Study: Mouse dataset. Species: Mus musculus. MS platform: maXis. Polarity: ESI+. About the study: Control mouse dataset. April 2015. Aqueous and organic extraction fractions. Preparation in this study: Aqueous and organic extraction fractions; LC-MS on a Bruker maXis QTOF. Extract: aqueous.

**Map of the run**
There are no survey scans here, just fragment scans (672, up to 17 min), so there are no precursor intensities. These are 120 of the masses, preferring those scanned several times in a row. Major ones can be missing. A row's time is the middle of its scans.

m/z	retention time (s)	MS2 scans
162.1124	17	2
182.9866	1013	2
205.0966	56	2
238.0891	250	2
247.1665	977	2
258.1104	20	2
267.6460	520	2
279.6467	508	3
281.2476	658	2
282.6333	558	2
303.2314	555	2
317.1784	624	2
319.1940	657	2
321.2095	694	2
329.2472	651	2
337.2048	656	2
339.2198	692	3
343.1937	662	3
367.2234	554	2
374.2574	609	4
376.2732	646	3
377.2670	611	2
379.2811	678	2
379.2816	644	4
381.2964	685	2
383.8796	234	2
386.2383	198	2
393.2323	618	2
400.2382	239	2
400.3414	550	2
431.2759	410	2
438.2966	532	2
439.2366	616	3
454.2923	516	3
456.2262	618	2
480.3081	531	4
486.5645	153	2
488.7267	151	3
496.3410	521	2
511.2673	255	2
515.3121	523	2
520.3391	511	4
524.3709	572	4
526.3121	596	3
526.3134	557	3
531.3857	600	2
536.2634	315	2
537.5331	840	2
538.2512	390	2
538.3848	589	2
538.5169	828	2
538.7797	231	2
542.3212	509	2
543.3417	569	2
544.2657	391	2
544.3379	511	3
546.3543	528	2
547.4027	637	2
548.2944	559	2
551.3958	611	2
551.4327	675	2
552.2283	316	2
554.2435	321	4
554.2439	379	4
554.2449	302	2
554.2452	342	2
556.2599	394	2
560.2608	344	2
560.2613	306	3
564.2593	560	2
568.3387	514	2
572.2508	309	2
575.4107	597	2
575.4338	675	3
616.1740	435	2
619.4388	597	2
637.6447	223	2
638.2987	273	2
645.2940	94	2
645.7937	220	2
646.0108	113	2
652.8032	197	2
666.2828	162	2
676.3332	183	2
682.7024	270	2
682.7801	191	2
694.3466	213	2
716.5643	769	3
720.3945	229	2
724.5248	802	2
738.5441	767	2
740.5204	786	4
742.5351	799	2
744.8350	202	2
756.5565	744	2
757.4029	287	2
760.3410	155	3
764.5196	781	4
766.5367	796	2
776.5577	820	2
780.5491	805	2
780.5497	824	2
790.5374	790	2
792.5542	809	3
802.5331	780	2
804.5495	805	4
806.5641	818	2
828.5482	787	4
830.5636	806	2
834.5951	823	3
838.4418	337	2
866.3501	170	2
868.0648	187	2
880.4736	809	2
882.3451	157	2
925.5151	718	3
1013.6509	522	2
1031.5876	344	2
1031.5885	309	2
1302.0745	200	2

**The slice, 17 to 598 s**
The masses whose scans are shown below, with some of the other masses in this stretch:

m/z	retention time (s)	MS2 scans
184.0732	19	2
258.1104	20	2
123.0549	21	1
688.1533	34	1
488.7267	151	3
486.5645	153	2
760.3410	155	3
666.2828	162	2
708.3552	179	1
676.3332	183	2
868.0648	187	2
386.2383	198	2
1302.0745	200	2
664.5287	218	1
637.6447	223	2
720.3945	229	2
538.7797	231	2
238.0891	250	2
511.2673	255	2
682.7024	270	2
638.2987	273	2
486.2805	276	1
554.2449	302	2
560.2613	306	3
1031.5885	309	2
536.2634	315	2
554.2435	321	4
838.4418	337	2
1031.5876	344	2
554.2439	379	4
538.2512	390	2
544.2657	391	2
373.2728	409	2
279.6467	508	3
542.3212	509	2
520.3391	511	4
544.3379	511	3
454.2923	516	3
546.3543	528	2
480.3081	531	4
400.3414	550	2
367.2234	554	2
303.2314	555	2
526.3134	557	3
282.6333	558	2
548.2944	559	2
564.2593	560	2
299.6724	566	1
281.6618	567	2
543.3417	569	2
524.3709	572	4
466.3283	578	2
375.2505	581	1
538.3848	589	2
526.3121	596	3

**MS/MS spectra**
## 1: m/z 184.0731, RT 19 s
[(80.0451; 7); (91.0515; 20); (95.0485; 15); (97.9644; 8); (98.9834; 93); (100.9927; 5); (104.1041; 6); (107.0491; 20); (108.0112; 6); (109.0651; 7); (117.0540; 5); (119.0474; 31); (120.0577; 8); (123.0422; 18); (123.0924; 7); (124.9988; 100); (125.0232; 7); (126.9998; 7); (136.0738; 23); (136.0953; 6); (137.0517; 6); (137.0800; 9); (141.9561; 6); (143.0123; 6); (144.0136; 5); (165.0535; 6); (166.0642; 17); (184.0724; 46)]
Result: The ion is C5H15NO4P+.
Peak formulas, by exact mass:
- m/z 184.0724 C5H15NO4P+ (precursor)
- m/z 124.9988 C2H6O4P+ loss of C3H9N
- m/z 98.9834 H4O4P+ loss of C5H11N

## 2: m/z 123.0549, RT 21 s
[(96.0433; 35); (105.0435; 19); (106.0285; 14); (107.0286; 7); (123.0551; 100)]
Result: C6H7N2O+; most likely C6H6N2O as [M+H]+. No structure assigned.
Possible structures for C6H6N2O [M+H]+ (probability):
- Nicotinamide, NC(=O)c1cccnc1: 26%
- Picolinamide, NC(=O)c1ccccn1: 9%
- 6-methanimidoyl-1H-pyridin-2-one, N=Cc1cccc(=O)[nH]1: 5%
- 5-methanimidoyl-1H-pyridin-2-one, N=Cc1ccc(=O)[nH]c1: 5%
- none of these: 55%
Peak formulas, by exact mass:
- m/z 123.0551 C6H7N2O+ (precursor)
- m/z 106.0285 C6H4NO+ loss of NH3
- m/z 105.0435 C6H5N2+ loss of H2O
- m/z 96.0433 C5H6NO+ loss of HCN

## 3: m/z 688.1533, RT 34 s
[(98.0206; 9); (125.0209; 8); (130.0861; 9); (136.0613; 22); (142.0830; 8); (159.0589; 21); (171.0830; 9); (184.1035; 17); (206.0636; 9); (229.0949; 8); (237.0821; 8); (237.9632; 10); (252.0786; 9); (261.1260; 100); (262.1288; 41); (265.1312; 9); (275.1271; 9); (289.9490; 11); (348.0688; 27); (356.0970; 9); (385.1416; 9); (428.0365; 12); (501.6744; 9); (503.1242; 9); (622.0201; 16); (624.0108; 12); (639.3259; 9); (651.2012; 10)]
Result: 3'-Dephosphocoenzyme A, CC(C)(COP(=O)(O)OP(=O)(O)OCC1OC(n2cnc3c(N)ncnc32)C(O)C1O)C(O)C(=O)NCCC(=O)NCCS; C21H35N7O13P2S, [M+H]+. No standard was run.
Possible structures for C21H35N7O13P2S [M+H]+ (probability):
- 3'-Dephosphocoenzyme A, CC(C)(COP(=O)(O)OP(=O)(O)OCC1OC(n2cnc3c(N)ncnc32)C(O)C1O)C(O)C(=O)NCCC(=O)NCCS: 100%
- none of these: 0%
Peak formulas, by exact mass:
- m/z 159.0589 C6H11N2OS+
- m/z 136.0613 C5H6N5+ protonated adenine
- m/z 130.0861 C6H12NO2+

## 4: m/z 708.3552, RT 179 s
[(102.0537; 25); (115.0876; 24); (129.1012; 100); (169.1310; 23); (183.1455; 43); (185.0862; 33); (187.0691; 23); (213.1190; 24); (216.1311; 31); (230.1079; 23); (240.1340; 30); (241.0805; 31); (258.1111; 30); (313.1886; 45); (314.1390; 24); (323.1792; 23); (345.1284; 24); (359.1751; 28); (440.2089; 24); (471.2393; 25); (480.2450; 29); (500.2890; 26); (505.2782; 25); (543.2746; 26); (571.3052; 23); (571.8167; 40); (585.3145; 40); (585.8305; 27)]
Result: Neutral losses: C8H13NO5 to 505.2782. By mass alone: 102.0537 C4H8NO2+. No formula scored well. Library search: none.

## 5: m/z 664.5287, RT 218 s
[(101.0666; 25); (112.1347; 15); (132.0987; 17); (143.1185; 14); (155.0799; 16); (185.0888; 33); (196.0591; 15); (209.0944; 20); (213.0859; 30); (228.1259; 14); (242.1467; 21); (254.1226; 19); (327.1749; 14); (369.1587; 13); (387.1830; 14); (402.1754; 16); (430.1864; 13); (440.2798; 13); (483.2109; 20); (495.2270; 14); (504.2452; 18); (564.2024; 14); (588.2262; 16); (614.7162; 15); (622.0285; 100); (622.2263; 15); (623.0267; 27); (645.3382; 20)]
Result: By mass alone: 143.1185 C7H15N2O+. No formula scored well. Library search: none.

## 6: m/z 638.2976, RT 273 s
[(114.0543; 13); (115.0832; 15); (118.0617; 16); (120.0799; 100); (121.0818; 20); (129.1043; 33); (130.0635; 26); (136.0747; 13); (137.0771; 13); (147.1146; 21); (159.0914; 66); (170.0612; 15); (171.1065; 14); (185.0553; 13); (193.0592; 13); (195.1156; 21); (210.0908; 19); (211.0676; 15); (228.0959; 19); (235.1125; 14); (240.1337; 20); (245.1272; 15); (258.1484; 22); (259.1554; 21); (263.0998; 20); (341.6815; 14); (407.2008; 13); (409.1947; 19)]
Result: Tentative composition C36H40N5O6+.
Peak formulas, by exact mass:
- m/z 409.1947 C32H25+
- m/z 407.2008 C29H27O2+
- m/z 259.1554 C14H19N4O+
- m/z 258.1484 C16H20NO2+
- m/z 245.1272 C14H17N2O2+
- m/z 240.1337 C11H18N3O3+
- m/z 235.1125 C17H15O+
- m/z 228.0959 C9H14N3O4+
- m/z 211.0676 C4H11N4O6+
- m/z 210.0908 C14H12NO+
- m/z 195.1156 C15H15+
- m/z 193.0592 C9H9N2O3+
- m/z 185.0553 C7H9N2O4+
- m/z 159.0914 C10H11N2+
- m/z 136.0747 C8H10NO+
- m/z 130.0635 C9H8N+
- m/z 120.0799 C8H10N+
- m/z 118.0617 C3H8N3O2+
- m/z 114.0543 C5H8NO2+

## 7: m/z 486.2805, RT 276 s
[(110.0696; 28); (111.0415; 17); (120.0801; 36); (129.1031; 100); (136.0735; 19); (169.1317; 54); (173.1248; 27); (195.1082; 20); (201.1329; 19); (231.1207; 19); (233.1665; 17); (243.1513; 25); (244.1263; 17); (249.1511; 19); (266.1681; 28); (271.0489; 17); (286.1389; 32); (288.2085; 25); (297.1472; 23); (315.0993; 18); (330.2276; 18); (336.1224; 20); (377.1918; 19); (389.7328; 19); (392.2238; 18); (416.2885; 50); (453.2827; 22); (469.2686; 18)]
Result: By mass alone: 120.0801 C8H10N+. No formula scored well. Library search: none.

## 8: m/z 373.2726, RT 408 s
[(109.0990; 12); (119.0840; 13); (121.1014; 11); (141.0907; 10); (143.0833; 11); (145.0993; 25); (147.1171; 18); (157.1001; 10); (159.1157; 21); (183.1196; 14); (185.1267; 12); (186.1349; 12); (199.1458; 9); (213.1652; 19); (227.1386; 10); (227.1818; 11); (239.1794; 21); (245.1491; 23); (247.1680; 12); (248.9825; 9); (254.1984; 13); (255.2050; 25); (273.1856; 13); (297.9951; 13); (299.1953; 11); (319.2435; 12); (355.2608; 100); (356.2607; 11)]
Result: The ion is C24H37O3+.
Peak formulas, by exact mass:
- m/z 355.2608 C24H35O2+ loss of H2O
- m/z 319.2435 C24H31+ loss of 3 H2O
- m/z 273.1856 C18H25O2+ loss of C6H12O
- m/z 247.1680 C16H23O2+ loss of C8H14O
- m/z 239.1794 C18H23+ loss of C6H14O3
- m/z 159.1157 C12H15+
- m/z 157.1001 C12H13+
- m/z 147.1171 C11H15+
- m/z 141.0907 C8H13O2+
- m/z 121.1014 C9H13+
- m/z 119.0840 C9H11+

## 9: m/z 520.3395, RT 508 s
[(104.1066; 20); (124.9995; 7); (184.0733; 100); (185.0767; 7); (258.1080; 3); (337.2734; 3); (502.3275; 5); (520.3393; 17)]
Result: Level 3: LPC 18:2 | C26H50NO7P | [M+H]+. The chain is known only by its carbons and double bonds.
Peak formulas, by exact mass:
- m/z 520.3393 C26H51NO7P+ (precursor)
- m/z 502.3275 C26H49NO6P+ loss of H2O
- m/z 184.0733 C5H15NO4P+
- m/z 124.9995 C2H6O4P+
- m/z 104.1066 C5H14NO+

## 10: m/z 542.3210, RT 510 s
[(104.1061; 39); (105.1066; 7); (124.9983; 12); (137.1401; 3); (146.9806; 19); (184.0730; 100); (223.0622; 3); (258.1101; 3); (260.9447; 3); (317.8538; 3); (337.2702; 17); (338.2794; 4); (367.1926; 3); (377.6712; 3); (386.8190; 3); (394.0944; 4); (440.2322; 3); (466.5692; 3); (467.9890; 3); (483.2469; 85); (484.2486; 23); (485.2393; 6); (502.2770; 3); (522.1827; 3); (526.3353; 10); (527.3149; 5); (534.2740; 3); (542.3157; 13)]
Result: Elutes with scan 9, and together they fit one molecule, C26H50NO7P, as [M+H]+ there and [M+Na]+ here. So this ion is probably C26H50NNaO7P+.
Peak formulas, by exact mass:
- m/z 542.3157 C26H50NNaO7P+ (precursor)
- m/z 483.2469 C23H41NaO7P+ loss of C3H9N
- m/z 146.9806 C2H5NaO4P+
- m/z 104.1061 C5H14NO+

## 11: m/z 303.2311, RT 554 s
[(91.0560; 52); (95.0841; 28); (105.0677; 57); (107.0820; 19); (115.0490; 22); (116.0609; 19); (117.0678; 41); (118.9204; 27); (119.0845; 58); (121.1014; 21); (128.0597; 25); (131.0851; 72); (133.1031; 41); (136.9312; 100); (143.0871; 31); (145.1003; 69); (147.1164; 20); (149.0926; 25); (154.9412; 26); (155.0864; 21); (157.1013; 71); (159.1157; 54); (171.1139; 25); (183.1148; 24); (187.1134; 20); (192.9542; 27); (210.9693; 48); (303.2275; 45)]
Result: The ion is C20H31O2+. Some main peaks are unassigned, so the spectrum may be mixed.

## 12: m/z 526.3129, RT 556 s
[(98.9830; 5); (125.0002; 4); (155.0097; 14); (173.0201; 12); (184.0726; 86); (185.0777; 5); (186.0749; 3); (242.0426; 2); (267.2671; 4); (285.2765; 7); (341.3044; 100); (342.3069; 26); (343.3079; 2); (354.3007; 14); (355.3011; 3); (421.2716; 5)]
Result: A weak lead: LPS 18:0, C24H48NO9P, [M+H]+.
Peak formulas, by exact mass:
- m/z 421.2716 C21H42O6P+ loss of C3H7NO3
- m/z 354.3007 C21H40NO3+ loss of C3H9O6P
- m/z 341.3044 C21H41O3+ loss of C3H8NO6P
- m/z 285.2765 C18H37O2+
- m/z 184.0726 C5H15NO4P+
- m/z 173.0201 C3H10O6P+
- m/z 155.0097 C3H8O5P+
- m/z 125.0002 C2H6O4P+
- m/z 98.9830 H4O4P+

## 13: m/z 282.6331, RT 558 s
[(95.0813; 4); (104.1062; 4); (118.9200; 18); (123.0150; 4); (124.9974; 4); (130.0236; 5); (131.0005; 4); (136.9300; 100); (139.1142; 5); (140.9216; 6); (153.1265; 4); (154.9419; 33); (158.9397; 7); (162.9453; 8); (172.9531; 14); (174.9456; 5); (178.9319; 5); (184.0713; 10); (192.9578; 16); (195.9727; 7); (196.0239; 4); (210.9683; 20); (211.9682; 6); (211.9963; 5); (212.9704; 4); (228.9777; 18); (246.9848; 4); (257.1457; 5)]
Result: Reads as inorganic or metal-containing ion.

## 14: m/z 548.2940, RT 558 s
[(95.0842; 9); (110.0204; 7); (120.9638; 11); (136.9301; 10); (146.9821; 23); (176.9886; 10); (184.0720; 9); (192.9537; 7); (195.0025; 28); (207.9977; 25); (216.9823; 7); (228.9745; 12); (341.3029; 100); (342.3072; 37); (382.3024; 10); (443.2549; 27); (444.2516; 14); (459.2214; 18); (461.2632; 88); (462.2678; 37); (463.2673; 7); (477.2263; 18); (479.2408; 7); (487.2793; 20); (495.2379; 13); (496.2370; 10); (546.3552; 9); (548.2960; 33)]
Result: Elutes with scan 12, and the two masses fit one molecule, C24H48NO9P, as [M+H]+ there and [M+Na]+ here. A weak lead: LPS 18:0, C24H48NO9P, [M+Na]+.
Peak formulas, by exact mass:
- m/z 548.2960 C24H48NNaO9P+ (precursor)
- m/z 487.2793 C23H45NaO7P+ loss of CH3NO2
- m/z 479.2408 C22H40O9P+
- m/z 444.2516 C22H39NO6P+
- m/z 341.3029 C21H41O3+
- m/z 207.9977 C3H8NNaO6P+
- m/z 195.0025 C3H9NaO6P+
- m/z 192.9537 C4H2O7P+
- m/z 146.9821 C2H5NaO4P+
- m/z 110.0204 C3H5NNaO2+
- m/z 95.0842 C7H11+

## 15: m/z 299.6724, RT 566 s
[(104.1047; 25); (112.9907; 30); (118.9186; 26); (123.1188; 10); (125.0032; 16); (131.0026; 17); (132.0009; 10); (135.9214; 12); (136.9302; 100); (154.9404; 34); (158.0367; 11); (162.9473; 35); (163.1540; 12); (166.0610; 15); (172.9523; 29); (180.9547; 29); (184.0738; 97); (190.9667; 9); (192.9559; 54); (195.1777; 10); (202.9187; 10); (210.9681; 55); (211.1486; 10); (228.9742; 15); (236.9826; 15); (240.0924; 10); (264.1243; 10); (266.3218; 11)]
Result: Reads as inorganic or metal-containing ion.

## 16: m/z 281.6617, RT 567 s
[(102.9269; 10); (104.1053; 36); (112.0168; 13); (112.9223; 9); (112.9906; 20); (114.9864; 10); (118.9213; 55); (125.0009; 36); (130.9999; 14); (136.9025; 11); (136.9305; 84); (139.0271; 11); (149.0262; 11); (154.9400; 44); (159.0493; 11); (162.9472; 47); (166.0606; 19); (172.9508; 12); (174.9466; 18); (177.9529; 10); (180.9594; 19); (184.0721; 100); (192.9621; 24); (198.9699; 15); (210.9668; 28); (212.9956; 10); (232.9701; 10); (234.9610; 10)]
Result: Reads as inorganic or metal-containing ion.

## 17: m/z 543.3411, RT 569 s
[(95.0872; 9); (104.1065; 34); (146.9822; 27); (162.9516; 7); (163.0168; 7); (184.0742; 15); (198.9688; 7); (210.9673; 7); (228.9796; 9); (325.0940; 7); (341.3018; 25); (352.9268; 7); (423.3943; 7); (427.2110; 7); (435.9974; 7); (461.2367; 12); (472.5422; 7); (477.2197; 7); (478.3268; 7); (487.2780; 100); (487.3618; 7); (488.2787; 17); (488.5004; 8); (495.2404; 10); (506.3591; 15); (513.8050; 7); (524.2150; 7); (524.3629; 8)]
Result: A weak lead: LPS 18:0, C24H48NO9P, [M+NH4]+. This ion alone may not settle the call.
Peak formulas, by exact mass:
- m/z 487.2780 C20H44N2O9P+ loss of C4H8
- m/z 427.2110 C18H36O9P+ loss of C6H16N2
- m/z 341.3018 C21H41O3+
- m/z 104.1065 C5H14NO+

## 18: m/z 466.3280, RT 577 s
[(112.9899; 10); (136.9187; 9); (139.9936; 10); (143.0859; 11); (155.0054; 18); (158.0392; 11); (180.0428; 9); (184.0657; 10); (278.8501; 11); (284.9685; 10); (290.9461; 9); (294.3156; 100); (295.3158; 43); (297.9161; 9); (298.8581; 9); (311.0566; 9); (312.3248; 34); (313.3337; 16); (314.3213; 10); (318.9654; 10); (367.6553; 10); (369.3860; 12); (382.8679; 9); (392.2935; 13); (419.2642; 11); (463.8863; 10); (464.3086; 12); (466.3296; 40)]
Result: A weak lead: LPE O-18:1, C23H48NO6P, [M+H]+.
Peak formulas, by exact mass:
- m/z 466.3296 C23H49NO6P+ (precursor)
- m/z 392.2935 C20H43NO4P+ loss of C3H6O2
- m/z 312.3248 C20H42NO+ loss of C3H7O5P
- m/z 294.3156 C20H40N+ loss of C3H9O6P
- m/z 143.0859 C11H11+

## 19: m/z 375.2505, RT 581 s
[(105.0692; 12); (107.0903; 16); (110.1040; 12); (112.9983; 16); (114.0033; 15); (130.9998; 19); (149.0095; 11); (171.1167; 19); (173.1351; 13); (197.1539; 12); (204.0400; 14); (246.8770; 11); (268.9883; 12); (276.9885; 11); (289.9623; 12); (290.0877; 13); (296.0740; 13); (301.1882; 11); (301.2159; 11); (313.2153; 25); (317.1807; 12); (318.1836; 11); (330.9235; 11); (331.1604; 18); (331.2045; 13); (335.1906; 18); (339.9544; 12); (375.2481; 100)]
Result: Tentative composition C21H36NaO4+. This ion alone may not settle the call. Some main peaks are unassigned, so the spectrum may be mixed.

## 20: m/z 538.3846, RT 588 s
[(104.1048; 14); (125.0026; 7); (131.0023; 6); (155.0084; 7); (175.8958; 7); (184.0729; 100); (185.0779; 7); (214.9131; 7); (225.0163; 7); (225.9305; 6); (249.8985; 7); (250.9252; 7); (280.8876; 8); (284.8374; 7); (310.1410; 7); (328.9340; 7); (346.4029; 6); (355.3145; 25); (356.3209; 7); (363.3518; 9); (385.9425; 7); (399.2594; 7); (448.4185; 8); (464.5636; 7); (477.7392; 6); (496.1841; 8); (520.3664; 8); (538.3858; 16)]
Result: A weak lead: LPC 19:0, C27H56NO7P, [M+H]+.
Peak formulas, by exact mass:
- m/z 538.3858 C27H57NO7P+ (precursor)
- m/z 310.1410 C12H25NO6P+
- m/z 184.0729 C5H15NO4P+

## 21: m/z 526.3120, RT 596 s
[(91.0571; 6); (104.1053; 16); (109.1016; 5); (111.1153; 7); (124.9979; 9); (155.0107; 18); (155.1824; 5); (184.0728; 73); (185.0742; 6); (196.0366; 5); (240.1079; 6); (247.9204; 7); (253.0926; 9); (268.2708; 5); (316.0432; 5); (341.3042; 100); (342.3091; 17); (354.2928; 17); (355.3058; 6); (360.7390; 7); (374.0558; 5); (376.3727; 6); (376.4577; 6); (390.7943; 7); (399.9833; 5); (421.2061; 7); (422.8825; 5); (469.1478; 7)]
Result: Probably LPS 18:0, C24H48NO9P, as [M+H]+.
Peak formulas, by exact mass:
- m/z 341.3042 C21H41O3+ loss of C3H8NO6P
- m/z 196.0366 C5H11NO5P+
- m/z 184.0728 C5H15NO4P+
- m/z 155.0107 C3H8O5P+
- m/z 111.1153 C8H15+
- m/z 109.1016 C8H13+

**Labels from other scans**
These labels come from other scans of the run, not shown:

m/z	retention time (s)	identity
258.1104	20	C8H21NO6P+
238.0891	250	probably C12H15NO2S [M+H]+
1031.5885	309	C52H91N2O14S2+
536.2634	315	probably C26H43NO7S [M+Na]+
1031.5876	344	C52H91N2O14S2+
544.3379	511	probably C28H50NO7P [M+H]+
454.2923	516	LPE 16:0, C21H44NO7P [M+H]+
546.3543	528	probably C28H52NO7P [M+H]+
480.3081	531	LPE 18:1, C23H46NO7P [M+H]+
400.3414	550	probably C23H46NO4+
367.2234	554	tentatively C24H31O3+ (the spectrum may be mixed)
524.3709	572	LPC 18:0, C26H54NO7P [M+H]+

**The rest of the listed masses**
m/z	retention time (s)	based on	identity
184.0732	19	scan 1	C5H15NO4P+
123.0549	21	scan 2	probably C6H6N2O [M+H]+
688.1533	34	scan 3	3'-Dephosphocoenzyme A, C21H35N7O13P2S [M+H]+
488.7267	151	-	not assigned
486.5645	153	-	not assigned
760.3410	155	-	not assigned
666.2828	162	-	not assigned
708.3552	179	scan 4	not assigned
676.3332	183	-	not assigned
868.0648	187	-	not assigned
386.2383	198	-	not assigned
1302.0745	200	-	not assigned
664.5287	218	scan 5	not assigned
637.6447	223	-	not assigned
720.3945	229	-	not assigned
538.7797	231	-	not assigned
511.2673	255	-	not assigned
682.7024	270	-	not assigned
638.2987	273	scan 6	tentatively C36H40N5O6+
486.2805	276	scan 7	not assigned
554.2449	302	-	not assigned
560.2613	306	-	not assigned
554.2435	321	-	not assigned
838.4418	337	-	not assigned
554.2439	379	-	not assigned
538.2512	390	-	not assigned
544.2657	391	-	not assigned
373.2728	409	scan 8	C24H37O3+
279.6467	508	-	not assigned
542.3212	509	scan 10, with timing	probably [M+Na]+ of the molecule that gives 520.3391 (LPC 18:2)
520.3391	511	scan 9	LPC 18:2, C26H50NO7P [M+H]+
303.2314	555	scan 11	probably C20H31O2+ (the spectrum may be mixed)
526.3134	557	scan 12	tentatively LPS 18:0, C24H48NO9P [M+H]+
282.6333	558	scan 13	probably an inorganic or metal-containing ion
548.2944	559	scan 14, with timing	probably [M+Na]+ of the molecule that gives 526.3134 (tentatively LPS 18:0)
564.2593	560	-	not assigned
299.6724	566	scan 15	probably an inorganic or metal-containing ion
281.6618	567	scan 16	probably an inorganic or metal-containing ion
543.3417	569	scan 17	tentatively LPS 18:0, C24H48NO9P [M+NH4]+
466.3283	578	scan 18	tentatively LPE O-18:1, C23H48NO6P [M+H]+
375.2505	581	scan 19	tentatively C21H36NaO4+ (the spectrum may be mixed)
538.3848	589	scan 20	tentatively LPC 19:0, C27H56NO7P [M+H]+, often an added standard
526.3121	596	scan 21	likely LPS 18:0, C24H48NO9P [M+H]+

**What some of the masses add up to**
- At 511 s, 2 masses probably come from one molecule, LPC 18:2 (C26H50NO7P): 520.3391 [M+H]+ and 542.3212 [M+Na]+.
- At 557 s, 2 masses probably come from one molecule, tentatively LPS 18:0 (C24H48NO9P): 526.3134 [M+H]+ and 548.2944 [M+Na]+.